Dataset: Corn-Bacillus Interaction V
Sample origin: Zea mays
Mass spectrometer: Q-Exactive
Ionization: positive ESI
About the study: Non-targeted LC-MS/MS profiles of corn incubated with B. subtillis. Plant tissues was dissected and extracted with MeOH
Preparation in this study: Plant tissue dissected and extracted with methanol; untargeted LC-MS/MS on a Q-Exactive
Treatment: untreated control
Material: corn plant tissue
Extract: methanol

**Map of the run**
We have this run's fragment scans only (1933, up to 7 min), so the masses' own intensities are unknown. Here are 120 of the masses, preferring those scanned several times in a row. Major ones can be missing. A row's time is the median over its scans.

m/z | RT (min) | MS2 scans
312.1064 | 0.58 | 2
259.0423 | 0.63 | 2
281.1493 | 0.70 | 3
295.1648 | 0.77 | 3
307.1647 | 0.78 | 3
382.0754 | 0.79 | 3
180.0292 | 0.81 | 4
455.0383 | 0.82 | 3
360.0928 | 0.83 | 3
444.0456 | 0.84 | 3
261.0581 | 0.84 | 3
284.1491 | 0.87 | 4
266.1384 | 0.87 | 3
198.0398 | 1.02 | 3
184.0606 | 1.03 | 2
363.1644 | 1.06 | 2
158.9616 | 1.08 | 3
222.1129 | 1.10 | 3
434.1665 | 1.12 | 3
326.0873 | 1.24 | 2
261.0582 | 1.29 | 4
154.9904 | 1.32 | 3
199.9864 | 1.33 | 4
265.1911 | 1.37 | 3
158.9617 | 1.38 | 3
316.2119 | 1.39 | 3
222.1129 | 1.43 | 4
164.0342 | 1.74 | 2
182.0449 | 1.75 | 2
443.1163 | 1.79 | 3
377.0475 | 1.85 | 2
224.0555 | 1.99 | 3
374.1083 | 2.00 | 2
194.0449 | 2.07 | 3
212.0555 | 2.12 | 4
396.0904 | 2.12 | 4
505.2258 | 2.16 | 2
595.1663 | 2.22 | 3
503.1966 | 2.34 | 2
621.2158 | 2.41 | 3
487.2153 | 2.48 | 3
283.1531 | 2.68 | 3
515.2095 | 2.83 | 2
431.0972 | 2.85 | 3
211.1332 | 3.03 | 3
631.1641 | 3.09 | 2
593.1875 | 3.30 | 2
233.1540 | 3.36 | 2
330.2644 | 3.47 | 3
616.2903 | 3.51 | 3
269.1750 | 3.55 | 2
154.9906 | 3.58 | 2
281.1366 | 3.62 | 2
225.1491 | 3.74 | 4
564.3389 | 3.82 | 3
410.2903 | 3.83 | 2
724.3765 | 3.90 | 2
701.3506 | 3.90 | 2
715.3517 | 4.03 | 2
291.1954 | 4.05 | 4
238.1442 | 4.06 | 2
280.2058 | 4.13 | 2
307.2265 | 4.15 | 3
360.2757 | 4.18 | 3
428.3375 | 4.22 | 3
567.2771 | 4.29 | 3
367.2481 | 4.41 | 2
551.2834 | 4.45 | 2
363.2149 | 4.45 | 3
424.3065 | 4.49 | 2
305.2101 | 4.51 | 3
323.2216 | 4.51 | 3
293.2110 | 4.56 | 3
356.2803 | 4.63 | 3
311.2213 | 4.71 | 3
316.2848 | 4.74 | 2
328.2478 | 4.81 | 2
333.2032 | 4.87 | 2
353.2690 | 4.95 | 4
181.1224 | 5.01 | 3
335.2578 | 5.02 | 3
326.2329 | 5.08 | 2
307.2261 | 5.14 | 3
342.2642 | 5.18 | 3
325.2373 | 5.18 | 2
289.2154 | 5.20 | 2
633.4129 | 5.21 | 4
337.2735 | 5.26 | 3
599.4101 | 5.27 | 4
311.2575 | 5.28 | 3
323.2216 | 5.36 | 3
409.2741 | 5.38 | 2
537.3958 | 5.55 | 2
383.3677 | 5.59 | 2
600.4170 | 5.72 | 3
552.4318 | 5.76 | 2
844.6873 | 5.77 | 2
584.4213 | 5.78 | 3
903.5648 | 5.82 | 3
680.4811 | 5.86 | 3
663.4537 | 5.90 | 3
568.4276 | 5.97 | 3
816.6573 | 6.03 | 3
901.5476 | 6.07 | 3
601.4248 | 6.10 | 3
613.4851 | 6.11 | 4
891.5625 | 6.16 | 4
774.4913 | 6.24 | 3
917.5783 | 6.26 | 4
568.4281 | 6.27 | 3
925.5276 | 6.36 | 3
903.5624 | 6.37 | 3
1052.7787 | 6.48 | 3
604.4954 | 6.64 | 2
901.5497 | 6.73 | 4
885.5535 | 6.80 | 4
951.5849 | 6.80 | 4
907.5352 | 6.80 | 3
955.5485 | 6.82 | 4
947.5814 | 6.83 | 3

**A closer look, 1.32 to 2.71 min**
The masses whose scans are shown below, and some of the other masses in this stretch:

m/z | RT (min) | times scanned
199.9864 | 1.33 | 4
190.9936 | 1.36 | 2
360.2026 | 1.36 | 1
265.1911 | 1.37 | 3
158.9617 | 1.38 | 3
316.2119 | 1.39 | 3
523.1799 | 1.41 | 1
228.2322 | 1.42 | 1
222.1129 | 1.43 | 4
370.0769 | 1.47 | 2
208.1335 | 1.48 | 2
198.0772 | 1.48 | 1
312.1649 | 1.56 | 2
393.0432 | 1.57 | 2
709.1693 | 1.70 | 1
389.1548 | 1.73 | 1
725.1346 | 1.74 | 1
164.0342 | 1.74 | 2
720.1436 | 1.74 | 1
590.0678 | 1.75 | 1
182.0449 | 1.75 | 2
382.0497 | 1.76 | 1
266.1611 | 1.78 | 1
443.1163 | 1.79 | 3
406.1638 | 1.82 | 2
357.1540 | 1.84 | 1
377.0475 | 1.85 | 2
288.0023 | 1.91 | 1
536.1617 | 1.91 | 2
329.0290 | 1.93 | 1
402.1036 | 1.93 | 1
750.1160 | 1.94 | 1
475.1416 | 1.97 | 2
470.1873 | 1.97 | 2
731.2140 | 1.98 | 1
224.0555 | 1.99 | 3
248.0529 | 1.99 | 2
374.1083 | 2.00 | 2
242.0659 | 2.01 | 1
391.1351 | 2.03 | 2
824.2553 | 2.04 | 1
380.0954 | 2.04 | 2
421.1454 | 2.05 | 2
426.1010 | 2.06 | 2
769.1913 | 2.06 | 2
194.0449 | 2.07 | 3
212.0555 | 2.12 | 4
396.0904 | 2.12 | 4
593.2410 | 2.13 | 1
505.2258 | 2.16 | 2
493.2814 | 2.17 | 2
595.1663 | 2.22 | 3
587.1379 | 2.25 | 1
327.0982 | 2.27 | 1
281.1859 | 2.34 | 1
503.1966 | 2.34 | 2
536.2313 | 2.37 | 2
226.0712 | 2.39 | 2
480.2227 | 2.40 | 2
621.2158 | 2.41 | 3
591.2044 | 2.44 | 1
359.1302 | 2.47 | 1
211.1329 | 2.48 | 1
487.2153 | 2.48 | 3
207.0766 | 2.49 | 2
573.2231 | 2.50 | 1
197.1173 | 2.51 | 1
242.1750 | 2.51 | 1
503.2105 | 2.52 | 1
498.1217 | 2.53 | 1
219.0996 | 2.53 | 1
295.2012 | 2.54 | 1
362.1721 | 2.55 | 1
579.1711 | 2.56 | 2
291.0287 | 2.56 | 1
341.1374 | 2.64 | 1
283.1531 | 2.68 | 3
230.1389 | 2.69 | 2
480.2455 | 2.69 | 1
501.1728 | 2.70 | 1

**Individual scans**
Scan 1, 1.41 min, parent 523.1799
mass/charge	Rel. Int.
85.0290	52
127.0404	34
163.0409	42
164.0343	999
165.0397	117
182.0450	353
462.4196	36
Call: Likely DIBOA + O-Hex-Hex, O=C1C(OC2OC(CO)C(OC3OC(CO)C(O)C(O)C3O)C(O)C2O)Oc2ccccc2N1O or a close isomer (C20H27NO14, [M+NH4]+). Class: Benzoxazines.
Ranked candidates for C20H27NO14 [M+NH4]+: DIBOA + O-Hex-Hex, O=C1C(OC2OC(CO)C(OC3OC(CO)C(O)C(O)C3O)C(O)C2O)Oc2ccccc2N1O: 36%; O=C1C(OC2OC(COC3OC(CO)C(O)C(O)C3O)C(O)C(O)C2O)Oc2ccccc2N1O (in silico): 3%; none of these: 61%
Peak formulas, by exact mass: m/z 85.0290 C4H5O2+; m/z 164.0343 C8H6NO3+; m/z 182.0450 C8H8NO4+

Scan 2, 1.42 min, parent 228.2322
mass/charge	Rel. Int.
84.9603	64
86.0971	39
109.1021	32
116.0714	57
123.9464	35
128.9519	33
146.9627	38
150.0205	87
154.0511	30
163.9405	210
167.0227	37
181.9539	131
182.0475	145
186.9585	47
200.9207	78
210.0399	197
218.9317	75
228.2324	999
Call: Best ion formula, uncertain: C14H30NO+. A better scan would help confirm this.

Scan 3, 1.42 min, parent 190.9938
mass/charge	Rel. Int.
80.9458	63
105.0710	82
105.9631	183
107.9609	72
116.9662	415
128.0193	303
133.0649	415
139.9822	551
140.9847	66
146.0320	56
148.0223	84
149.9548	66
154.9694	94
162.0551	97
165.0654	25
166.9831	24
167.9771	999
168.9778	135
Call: Reads as inorganic or metal-containing ion.

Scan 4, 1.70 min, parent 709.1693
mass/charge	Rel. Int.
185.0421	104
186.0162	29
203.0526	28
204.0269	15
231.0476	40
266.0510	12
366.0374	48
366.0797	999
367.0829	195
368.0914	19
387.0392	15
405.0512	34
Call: Best ion formula, uncertain: C28H34N2NaO18+.
Peak formulas, by exact mass: m/z 185.0421 C6H10NaO5+; m/z 366.0797 C14H17NNaO9+

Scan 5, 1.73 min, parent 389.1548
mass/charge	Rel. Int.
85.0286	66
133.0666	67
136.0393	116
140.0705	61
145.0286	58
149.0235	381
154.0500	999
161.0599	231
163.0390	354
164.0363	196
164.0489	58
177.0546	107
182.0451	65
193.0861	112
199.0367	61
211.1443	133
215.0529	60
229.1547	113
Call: By mass alone: 154.0500 C7H8NO3+, 85.0286 C4H5O2+. Candidate ion formulas, none certain: C16H25N2O9+ 0.31. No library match.

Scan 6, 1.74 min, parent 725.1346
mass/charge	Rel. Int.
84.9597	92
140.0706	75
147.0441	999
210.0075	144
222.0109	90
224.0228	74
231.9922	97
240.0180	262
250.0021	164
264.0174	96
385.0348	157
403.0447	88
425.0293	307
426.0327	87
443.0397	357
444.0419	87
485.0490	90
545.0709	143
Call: Losses from the precursor: C6H12O6 to 545.0709. By mass alone: 140.0706 C7H10NO2+. No confident formula. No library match.

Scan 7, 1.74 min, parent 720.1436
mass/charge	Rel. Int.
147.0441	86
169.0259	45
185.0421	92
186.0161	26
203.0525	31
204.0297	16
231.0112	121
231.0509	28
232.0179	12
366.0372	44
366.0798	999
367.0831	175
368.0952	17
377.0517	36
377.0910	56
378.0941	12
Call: No confident formula. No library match.

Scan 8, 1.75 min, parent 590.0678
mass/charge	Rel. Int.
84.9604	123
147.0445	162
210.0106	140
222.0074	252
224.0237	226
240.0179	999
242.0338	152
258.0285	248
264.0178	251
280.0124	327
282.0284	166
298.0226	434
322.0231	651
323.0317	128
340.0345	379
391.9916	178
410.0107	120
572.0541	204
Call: Candidate ion formulas, none certain: C18H26NO17P2+ 0.58; C23H22NNaO14P+ 0.11. If C18H26NO17P2+: fragments: 572.0541 C18H24NO16P2+, 391.9916 C12H12NO10P2+, 323.0317 C14H12O7P+, 322.0231 C10H14NO7P2+, 298.0226 C8H14NO7P2+, 282.0284 C8H14NO6P2+, 280.0124 C8H12NO6P2+, 264.0178 C8H12NO5P2+, 258.0285 C6H14NO6P2+, 242.0338 C6H14NO5P2+, 240.0179 C6H12NO5P2+, 224.0237 C6H12NO4P2+, 222.0074 C6H10NO4P2+, 147.0445 C9H7O2+. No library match.

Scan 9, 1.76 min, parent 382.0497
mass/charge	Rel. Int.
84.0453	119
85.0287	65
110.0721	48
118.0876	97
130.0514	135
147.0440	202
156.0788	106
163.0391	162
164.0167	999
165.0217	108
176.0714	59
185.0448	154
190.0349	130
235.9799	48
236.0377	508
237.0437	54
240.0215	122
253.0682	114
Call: Candidate ion formulas, none certain: C18H12N3O5S+ 0.53. The first would be C18H11N3O5S as [M+H]+. If C18H12N3O5S+: peaks explained: 164.0167 C8H6NOS+, 163.0391 C9H7O3+, 147.0440 C9H7O2+, 85.0287 C4H5O2+. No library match.

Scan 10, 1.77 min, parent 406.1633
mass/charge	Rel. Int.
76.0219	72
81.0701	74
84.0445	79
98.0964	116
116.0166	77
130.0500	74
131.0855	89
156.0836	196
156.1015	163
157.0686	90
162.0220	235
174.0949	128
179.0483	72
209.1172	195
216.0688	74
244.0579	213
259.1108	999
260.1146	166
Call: Ion C16H28N3O7S+, likely [M+H]+ of C16H27N3O7S; structure open. A better scan would help confirm this.
Ranked candidates for C16H27N3O7S [M+H]+: CCCC(CC=O)SCC(NC(=O)CCC(N)C(=O)O)C(=O)NCC(=O)O: 30%; none of these: 70%
Peak formulas, by exact mass: m/z 76.0219 C2H6NS+; m/z 81.0701 C6H9+; m/z 84.0445 C4H6NO+; m/z 98.0964 C6H12N+; m/z 116.0166 C4H6NOS+; m/z 130.0500 C5H8NO3+; m/z 131.0855 C10H11+; m/z 156.0836 C8H14NS+; m/z 156.1015 C8H14NO2+; m/z 157.0686 C8H13OS+; m/z 162.0220 C5H8NO3S+; m/z 174.0949 C8H16NOS+; m/z 209.1172 C12H17O3+; m/z 216.0688 C9H14NO3S+; m/z 244.0579 C10H12O7+•; m/z 259.1108 C11H19N2O3S+

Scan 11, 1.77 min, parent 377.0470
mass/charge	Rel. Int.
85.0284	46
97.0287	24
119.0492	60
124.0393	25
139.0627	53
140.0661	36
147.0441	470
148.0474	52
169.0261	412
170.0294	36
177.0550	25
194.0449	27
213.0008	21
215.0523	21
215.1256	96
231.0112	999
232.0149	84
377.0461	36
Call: Tentatively O=C(O)CC(O)(C(=O)O)C(OC(=O)C=Cc1ccc(O)cc1)C(=O)O (C15H14O10, [M+Na]+).
Ranked candidates for C15H14O10 [M+Na]+: O=C(O)CC(O)(C(=O)O)C(OC(=O)C=Cc1ccc(O)cc1)C(=O)O: 60%; none of these: 40%
Peak formulas, by exact mass: m/z 85.0284 C4H5O2+; m/z 119.0492 C8H7O+; m/z 147.0441 C9H7O2+; m/z 169.0261 C9H6NaO2+; m/z 231.0112 C6H8NaO8+; m/z 377.0461 C15H14NaO10+ (precursor)

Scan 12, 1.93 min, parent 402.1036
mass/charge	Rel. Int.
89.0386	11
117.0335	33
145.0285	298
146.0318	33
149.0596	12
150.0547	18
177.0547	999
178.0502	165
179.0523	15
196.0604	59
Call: Level 4: C16H20NO11+.
Peak formulas, by exact mass: m/z 145.0285 C9H5O2+; m/z 177.0547 C10H9O3+; m/z 178.0502 C9H8NO3+; m/z 196.0604 C9H10NO4+

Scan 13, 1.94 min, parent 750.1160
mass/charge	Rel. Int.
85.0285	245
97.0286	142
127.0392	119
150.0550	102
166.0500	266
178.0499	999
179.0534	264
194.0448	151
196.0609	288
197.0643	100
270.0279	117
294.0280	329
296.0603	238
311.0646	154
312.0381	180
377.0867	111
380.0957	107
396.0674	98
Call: By mass alone: 127.0392 C6H7O3+, 97.0286 C5H5O2+, 85.0285 C4H5O2+. No confident formula. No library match.

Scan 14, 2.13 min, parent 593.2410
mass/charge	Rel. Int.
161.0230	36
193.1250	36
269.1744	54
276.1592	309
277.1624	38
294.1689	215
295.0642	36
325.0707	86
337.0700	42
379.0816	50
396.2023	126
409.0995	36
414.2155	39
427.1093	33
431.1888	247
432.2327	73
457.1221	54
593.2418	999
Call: Losses from the precursor: C6H10O5 to 431.1888. No confident formula. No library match.

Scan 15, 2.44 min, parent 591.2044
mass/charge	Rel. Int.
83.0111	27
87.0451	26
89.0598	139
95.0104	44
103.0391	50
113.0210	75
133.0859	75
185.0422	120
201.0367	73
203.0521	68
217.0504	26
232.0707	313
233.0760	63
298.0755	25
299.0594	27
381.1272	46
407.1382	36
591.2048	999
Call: Ion C27H36NaO13+, likely [M+Na]+ of C27H36O13; structure open.
Ranked candidates for C27H36O13 [M+Na]+: Citrusin B, COc1cc(C(O)C(CO)Oc2c(OC)cc(C=CCO)cc2OC)ccc1OC1OC(CO)C(O)C(O)C1O: 6%; COc1cc(C(O)C(COC2OC(CO)C(O)C(O)C2O)Oc2c(OC)cc(C=CCO)cc2OC)ccc1O: 5%; Guaiacylglycerol beta-sinapyl ether 7-O-glucoside, COc1cc(C(OC2OC(CO)C(O)C(O)C2O)C(CO)Oc2c(OC)cc(C=CCO)cc2OC)ccc1O: 5%; none of these: 84%
Peak formulas, by exact mass: m/z 83.0111 C2H4NaO2+; m/z 87.0451 C4H7O2+; m/z 89.0598 C4H9O2+; m/z 95.0104 C3H4NaO2+; m/z 103.0391 C4H7O3+; m/z 113.0210 C3H6NaO3+; m/z 133.0859 C6H13O3+; m/z 185.0422 C6H10NaO5+; m/z 201.0367 C6H10NaO6+; m/z 203.0521 C6H12NaO6+; m/z 217.0504 C12H9O4+; m/z 232.0707 C11H13NaO4+•; m/z 299.0594 C7H16NaO11+; m/z 591.2048 C27H36NaO13+ (precursor)

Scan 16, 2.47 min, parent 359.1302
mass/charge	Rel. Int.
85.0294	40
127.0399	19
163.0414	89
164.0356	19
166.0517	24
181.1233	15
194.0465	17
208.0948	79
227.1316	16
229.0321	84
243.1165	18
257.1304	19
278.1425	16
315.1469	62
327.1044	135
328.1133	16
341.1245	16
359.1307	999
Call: Ion C14H24NaO9+, likely [M+Na]+ of C14H24O9; structure open. Class: Fatty Acyls. A better scan would help confirm this.
Peak formulas, by exact mass: m/z 85.0294 C4H5O2+; m/z 127.0399 C6H7O3+; m/z 181.1233 C11H17O2+; m/z 229.0321 C7H10NaO7+; m/z 327.1044 C13H20NaO8+; m/z 359.1307 C14H24NaO9+ (precursor)

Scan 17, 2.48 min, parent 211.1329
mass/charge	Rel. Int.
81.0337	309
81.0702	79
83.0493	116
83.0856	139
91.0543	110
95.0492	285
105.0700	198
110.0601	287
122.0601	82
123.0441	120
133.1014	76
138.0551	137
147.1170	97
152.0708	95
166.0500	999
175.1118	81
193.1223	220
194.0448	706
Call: The ion is C12H19O3+. Some main peaks are unassigned, so the spectrum may be mixed.

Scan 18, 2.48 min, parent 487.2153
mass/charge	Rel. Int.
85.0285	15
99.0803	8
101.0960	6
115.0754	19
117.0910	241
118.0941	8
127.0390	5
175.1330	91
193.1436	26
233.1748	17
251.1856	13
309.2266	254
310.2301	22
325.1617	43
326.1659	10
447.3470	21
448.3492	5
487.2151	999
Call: Best ion formula, uncertain: C21H36NaO11+.
Peak formulas, by exact mass: m/z 85.0285 C4H5O2+; m/z 115.0754 C6H11O2+; m/z 117.0910 C6H13O2+; m/z 175.1330 C9H19O3+; m/z 193.1436 C9H21O4+; m/z 233.1748 C12H25O4+; m/z 251.1856 C12H27O5+; m/z 309.2266 C15H33O6+; m/z 325.1617 C15H26NaO6+; m/z 487.2151 C21H36NaO11+ (precursor)

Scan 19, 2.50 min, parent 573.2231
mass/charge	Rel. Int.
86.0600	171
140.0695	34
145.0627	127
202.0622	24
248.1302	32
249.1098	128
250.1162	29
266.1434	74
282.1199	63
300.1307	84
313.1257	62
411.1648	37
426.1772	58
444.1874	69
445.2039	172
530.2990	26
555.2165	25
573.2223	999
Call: By mass alone: 86.0600 C4H8NO+. Candidate ion formulas, none certain: C24H37N4O10S+ 0.12. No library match.

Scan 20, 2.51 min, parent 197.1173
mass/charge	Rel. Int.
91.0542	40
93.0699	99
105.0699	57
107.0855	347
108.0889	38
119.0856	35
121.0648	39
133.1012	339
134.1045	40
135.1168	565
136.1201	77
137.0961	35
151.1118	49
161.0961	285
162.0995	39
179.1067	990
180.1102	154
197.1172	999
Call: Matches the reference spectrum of Loliolide. Formula C11H16O3, ion [M+H]+, structure CC1(C)CC(O)CC2(C)OC(=O)C=C12. No standard was run, so an isomer is possible. Class: Organoheterocyclic compounds / Benzofurans.
Peak formulas, by exact mass: m/z 91.0542 C7H7+; m/z 93.0699 C7H9+; m/z 105.0699 C8H9+; m/z 107.0855 C8H11+; m/z 119.0856 C9H11+; m/z 121.0648 C8H9O+; m/z 133.1012 C10H13+; m/z 135.1168 C10H15+; m/z 137.0961 C9H13O+; m/z 151.1118 C10H15O+; m/z 161.0961 C11H13O+; m/z 179.1067 C11H15O2+; m/z 197.1172 C11H17O3+ (precursor)

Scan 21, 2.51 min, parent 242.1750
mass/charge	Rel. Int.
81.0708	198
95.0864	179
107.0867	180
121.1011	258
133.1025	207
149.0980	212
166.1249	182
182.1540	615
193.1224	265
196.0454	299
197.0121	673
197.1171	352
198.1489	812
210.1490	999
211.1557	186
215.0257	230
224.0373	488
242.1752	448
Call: Ion C13H24NO3+, likely [M+H]+ of C13H23NO3; structure open.
Peak formulas, by exact mass: m/z 81.0708 C6H9+; m/z 95.0864 C7H11+; m/z 182.1540 C11H20NO+; m/z 193.1224 C12H17O2+; m/z 197.1171 C11H17O3+; m/z 198.1489 C11H20NO2+; m/z 210.1490 C12H20NO2+; m/z 242.1752 C13H24NO3+ (precursor)

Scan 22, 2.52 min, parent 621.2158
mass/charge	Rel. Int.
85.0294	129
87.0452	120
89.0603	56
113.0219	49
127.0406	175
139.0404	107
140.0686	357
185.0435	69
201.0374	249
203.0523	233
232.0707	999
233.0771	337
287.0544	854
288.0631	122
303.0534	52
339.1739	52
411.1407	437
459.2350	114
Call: Ion C28H38NaO14+, likely [M+Na]+ of C28H38O14; structure open.
Ranked candidates for C28H38O14 [M+Na]+: COc1cc(C(OC2OC(CO)C(O)C(O)C2O)C(CO)Oc2c(OC)cc(C=CCO)cc2OC)cc(OC)c1O: 9%; COc1cc(C(O)C(COC2OC(CO)C(O)C(O)C2O)Oc2c(OC)cc(CC=CO)cc2OC)cc(OC)c1O: 7%; none of these: 84%
Peak formulas, by exact mass: m/z 85.0294 C4H5O2+; m/z 89.0603 C4H9O2+; m/z 113.0219 C3H6NaO3+; m/z 201.0374 C6H10NaO6+; m/z 203.0523 C6H12NaO6+; m/z 232.0707 C11H13NaO4+•; m/z 287.0544 C15H11O6+; m/z 288.0631 C15H12O6+•; m/z 339.1739 C25H23O+; m/z 411.1407 C21H24NaO7+; m/z 459.2350 C24H36NaO7+

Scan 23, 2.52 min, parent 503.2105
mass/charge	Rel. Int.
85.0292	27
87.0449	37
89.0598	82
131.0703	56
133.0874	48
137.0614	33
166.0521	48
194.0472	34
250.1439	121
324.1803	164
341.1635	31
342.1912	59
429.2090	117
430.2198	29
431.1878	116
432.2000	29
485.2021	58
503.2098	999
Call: Losses from the precursor: C2H2O3 to 429.2090. By mass alone: 131.0703 C6H11O3+, 89.0598 C4H9O2+, 85.0292 C4H5O2+. Possible markers: 89.0598 (polyethylene glycol unit). Candidate ion formulas, none certain: C25H29F2N4O5+ 0.10. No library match.

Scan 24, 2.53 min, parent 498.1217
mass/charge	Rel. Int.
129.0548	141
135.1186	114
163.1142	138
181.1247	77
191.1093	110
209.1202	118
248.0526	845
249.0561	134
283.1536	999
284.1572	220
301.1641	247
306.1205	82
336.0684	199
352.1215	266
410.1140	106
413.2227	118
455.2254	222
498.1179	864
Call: Losses from the precursor: C6H10O5 to 336.0684. By mass alone: 129.0548 C6H9O3+. No confident formula. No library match.

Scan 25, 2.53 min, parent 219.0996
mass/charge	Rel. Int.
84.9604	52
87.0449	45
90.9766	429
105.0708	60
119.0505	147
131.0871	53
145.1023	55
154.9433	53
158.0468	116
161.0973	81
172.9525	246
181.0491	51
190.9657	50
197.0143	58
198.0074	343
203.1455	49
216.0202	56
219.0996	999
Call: Appears at about the same time as scan 20, and the two masses fit one molecule, C11H16O3, as [M+H]+ there and [M+Na]+ here. That would make the ion C11H16NaO3+.

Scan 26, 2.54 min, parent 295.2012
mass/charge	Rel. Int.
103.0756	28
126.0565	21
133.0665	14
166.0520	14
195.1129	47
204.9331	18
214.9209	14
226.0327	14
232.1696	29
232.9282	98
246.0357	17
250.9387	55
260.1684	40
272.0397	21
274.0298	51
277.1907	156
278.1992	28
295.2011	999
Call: Losses from the precursor: H2O to 277.1907. By mass alone: 103.0756 C5H11O2+. No confident formula. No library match.

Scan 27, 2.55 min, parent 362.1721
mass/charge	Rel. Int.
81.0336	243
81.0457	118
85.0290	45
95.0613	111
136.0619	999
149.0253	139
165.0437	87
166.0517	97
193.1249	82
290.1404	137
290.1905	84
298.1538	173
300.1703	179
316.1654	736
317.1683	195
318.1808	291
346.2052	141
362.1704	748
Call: Losses from the precursor: CH2O2 to 316.1654. By mass alone: 136.0619 C5H6N5+, 81.0336 C5H5O+. Possible markers: 136.0619 (protonated adenine). No confident formula. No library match.

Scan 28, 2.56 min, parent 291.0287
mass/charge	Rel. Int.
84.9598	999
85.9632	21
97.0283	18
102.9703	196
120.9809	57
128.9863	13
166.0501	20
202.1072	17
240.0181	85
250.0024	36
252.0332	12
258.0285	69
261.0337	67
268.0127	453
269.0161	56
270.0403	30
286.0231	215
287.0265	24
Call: Likely calcium adduct ion: CaC11H11N2O5+.

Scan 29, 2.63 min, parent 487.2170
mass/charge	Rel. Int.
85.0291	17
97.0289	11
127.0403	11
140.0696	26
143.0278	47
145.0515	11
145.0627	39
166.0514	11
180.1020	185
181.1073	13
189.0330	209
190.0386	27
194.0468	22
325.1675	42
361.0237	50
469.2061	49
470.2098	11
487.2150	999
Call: Best ion formula, uncertain: C21H36NaO11+. A better scan would help confirm this.

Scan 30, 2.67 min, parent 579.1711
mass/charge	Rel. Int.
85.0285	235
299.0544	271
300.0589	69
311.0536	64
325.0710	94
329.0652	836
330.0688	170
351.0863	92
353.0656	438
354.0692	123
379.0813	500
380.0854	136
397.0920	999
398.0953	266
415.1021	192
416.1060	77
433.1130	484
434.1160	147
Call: Tentatively CC1OC(OC2C(c3c(O)cc4oc(-c5ccc(O)c(O)c5)cc(=O)c4c3O)OC(C)C(O)C2O)C(O)C(O)C1O or a related isomer (C27H30O14, [M+H]+). Class: Flavonoids.
Ranked candidates for C27H30O14 [M+H]+: CC1OC(OC2C(c3c(O)cc4oc(-c5ccc(O)c(O)c5)cc(=O)c4c3O)OC(C)C(O)C2O)C(O)C(O)C1O: 11%; none of these: 89%
Peak formulas, by exact mass: m/z 85.0285 C4H5O2+; m/z 299.0544 C16H11O6+; m/z 311.0536 C17H11O6+; m/z 325.0710 C18H13O6+; m/z 329.0652 C17H13O7+; m/z 351.0863 C20H15O6+; m/z 353.0656 C19H13O7+; m/z 397.0920 C21H17O8+; m/z 415.1021 C21H19O9+; m/z 433.1130 C21H21O10+

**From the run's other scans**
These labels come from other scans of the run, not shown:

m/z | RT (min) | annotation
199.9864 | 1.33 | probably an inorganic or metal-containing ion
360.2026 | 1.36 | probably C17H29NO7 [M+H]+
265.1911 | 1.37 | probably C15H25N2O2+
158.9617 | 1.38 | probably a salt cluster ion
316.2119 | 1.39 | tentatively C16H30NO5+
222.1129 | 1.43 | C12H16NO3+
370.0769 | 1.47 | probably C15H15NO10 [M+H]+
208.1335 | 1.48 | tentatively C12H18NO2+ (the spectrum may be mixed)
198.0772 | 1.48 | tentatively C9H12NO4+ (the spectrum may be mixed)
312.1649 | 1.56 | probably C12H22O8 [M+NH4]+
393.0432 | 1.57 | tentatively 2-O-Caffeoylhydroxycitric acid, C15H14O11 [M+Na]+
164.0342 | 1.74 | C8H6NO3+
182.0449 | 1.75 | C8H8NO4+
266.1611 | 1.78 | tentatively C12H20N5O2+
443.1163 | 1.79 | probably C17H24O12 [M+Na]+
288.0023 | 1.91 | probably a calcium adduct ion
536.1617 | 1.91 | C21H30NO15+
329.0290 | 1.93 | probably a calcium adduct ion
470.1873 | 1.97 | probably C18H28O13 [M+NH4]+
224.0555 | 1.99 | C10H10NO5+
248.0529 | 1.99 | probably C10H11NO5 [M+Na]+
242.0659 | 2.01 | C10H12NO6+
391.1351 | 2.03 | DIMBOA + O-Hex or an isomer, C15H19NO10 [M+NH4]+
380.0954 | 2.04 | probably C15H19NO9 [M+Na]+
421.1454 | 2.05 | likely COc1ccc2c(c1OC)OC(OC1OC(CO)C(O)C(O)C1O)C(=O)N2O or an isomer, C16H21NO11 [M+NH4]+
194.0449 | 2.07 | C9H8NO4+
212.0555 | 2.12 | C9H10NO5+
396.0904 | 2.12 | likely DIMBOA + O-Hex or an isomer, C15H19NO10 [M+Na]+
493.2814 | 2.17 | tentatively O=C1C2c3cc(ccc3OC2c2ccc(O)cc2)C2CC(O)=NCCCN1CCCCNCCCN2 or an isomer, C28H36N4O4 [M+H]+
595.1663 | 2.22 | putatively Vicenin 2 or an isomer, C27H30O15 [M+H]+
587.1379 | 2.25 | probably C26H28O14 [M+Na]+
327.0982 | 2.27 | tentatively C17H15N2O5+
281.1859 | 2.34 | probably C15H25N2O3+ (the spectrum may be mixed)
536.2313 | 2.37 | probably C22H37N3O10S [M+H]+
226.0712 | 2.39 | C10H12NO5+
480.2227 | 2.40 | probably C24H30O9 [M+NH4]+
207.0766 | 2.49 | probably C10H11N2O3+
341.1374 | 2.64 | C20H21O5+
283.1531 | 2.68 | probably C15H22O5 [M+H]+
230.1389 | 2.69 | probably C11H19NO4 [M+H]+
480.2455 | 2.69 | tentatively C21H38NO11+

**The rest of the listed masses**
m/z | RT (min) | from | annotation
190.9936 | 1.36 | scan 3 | probably an inorganic or metal-containing ion
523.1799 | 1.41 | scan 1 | likely DIBOA + O-Hex-Hex or an isomer, C20H27NO14 [M+NH4]+
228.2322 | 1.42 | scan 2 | tentatively C14H30NO+
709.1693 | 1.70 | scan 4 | tentatively C28H34N2NaO18+
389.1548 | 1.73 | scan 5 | unknown
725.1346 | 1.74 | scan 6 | unknown
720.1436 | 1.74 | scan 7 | unknown
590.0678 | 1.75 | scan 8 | unknown
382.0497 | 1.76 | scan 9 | unknown
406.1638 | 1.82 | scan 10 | probably C16H27N3O7S [M+H]+
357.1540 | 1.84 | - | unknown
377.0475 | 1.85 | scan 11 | tentatively O=C(O)CC(O)(C(=O)O)C(OC(=O)C=Cc1ccc(O)cc1)C(=O)O, C15H14O10 [M+Na]+
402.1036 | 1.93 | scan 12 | C16H20NO11+
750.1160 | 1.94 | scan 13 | unknown
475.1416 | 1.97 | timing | probably [M+Na]+ of the molecule that gives 470.1873 (C18H28O13)
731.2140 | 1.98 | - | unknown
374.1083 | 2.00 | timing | probably [M+H]+ of the molecule that gives 391.1351 (DIMBOA + O-Hex or an isomer)
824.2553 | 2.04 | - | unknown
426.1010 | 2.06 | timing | probably [M+Na]+ of the molecule that gives 421.1454 (C16H21NO11)
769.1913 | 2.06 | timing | probably [2M+Na]+ of the molecule that gives 391.1351 (DIMBOA + O-Hex or an isomer)
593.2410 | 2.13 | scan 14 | unknown
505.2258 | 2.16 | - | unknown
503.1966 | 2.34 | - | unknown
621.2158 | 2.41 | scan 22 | probably C28H38O14 [M+Na]+
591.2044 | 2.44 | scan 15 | probably C27H36O13 [M+Na]+
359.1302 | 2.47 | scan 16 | probably C14H24O9 [M+Na]+
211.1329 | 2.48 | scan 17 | probably C12H19O3+ (the spectrum may be mixed)
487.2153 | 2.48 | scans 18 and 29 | tentatively C21H36NaO11+
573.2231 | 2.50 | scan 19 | unknown
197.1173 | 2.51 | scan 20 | putatively Loliolide, C11H16O3 [M+H]+
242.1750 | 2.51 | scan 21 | probably C13H23NO3 [M+H]+
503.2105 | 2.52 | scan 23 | unknown
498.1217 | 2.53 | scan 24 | unknown
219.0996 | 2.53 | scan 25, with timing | probably [M+Na]+ of the molecule that gives 197.1173 (putatively Loliolide)
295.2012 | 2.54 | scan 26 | unknown
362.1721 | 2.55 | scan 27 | unknown
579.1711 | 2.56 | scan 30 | tentatively CC1OC(OC2C(c3c(O)cc4oc(-c5ccc(O)c(O)c5)cc(=O)c4c3O)OC(C)C(O)C2O)C(O)C(O)C1O or an isomer, C27H30O14 [M+H]+
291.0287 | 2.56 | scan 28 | probably a calcium adduct ion
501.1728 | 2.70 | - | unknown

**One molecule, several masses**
- At 1.97 min, 2 masses probably come from one molecule, C18H28O13: 470.1873 [M+NH4]+ and 475.1416 [M+Na]+.
- At 2.03 min, 3 masses probably come from one molecule, DIMBOA + O-Hex or an isomer (C15H19NO10): 391.1351 [M+NH4]+, 374.1083 [M+H]+ and 769.1913 [2M+Na]+.
- At 2.05 min, 2 masses probably come from one molecule, likely COc1ccc2c(c1OC)OC(OC1OC(CO)C(O)C(O)C1O)C(=O)N2O or an isomer (C16H21NO11): 421.1454 [M+NH4]+ and 426.1010 [M+Na]+.
- At 2.51 min, 2 masses probably come from one molecule, putatively Loliolide (C11H16O3): 197.1173 [M+H]+ and 219.0996 [M+Na]+.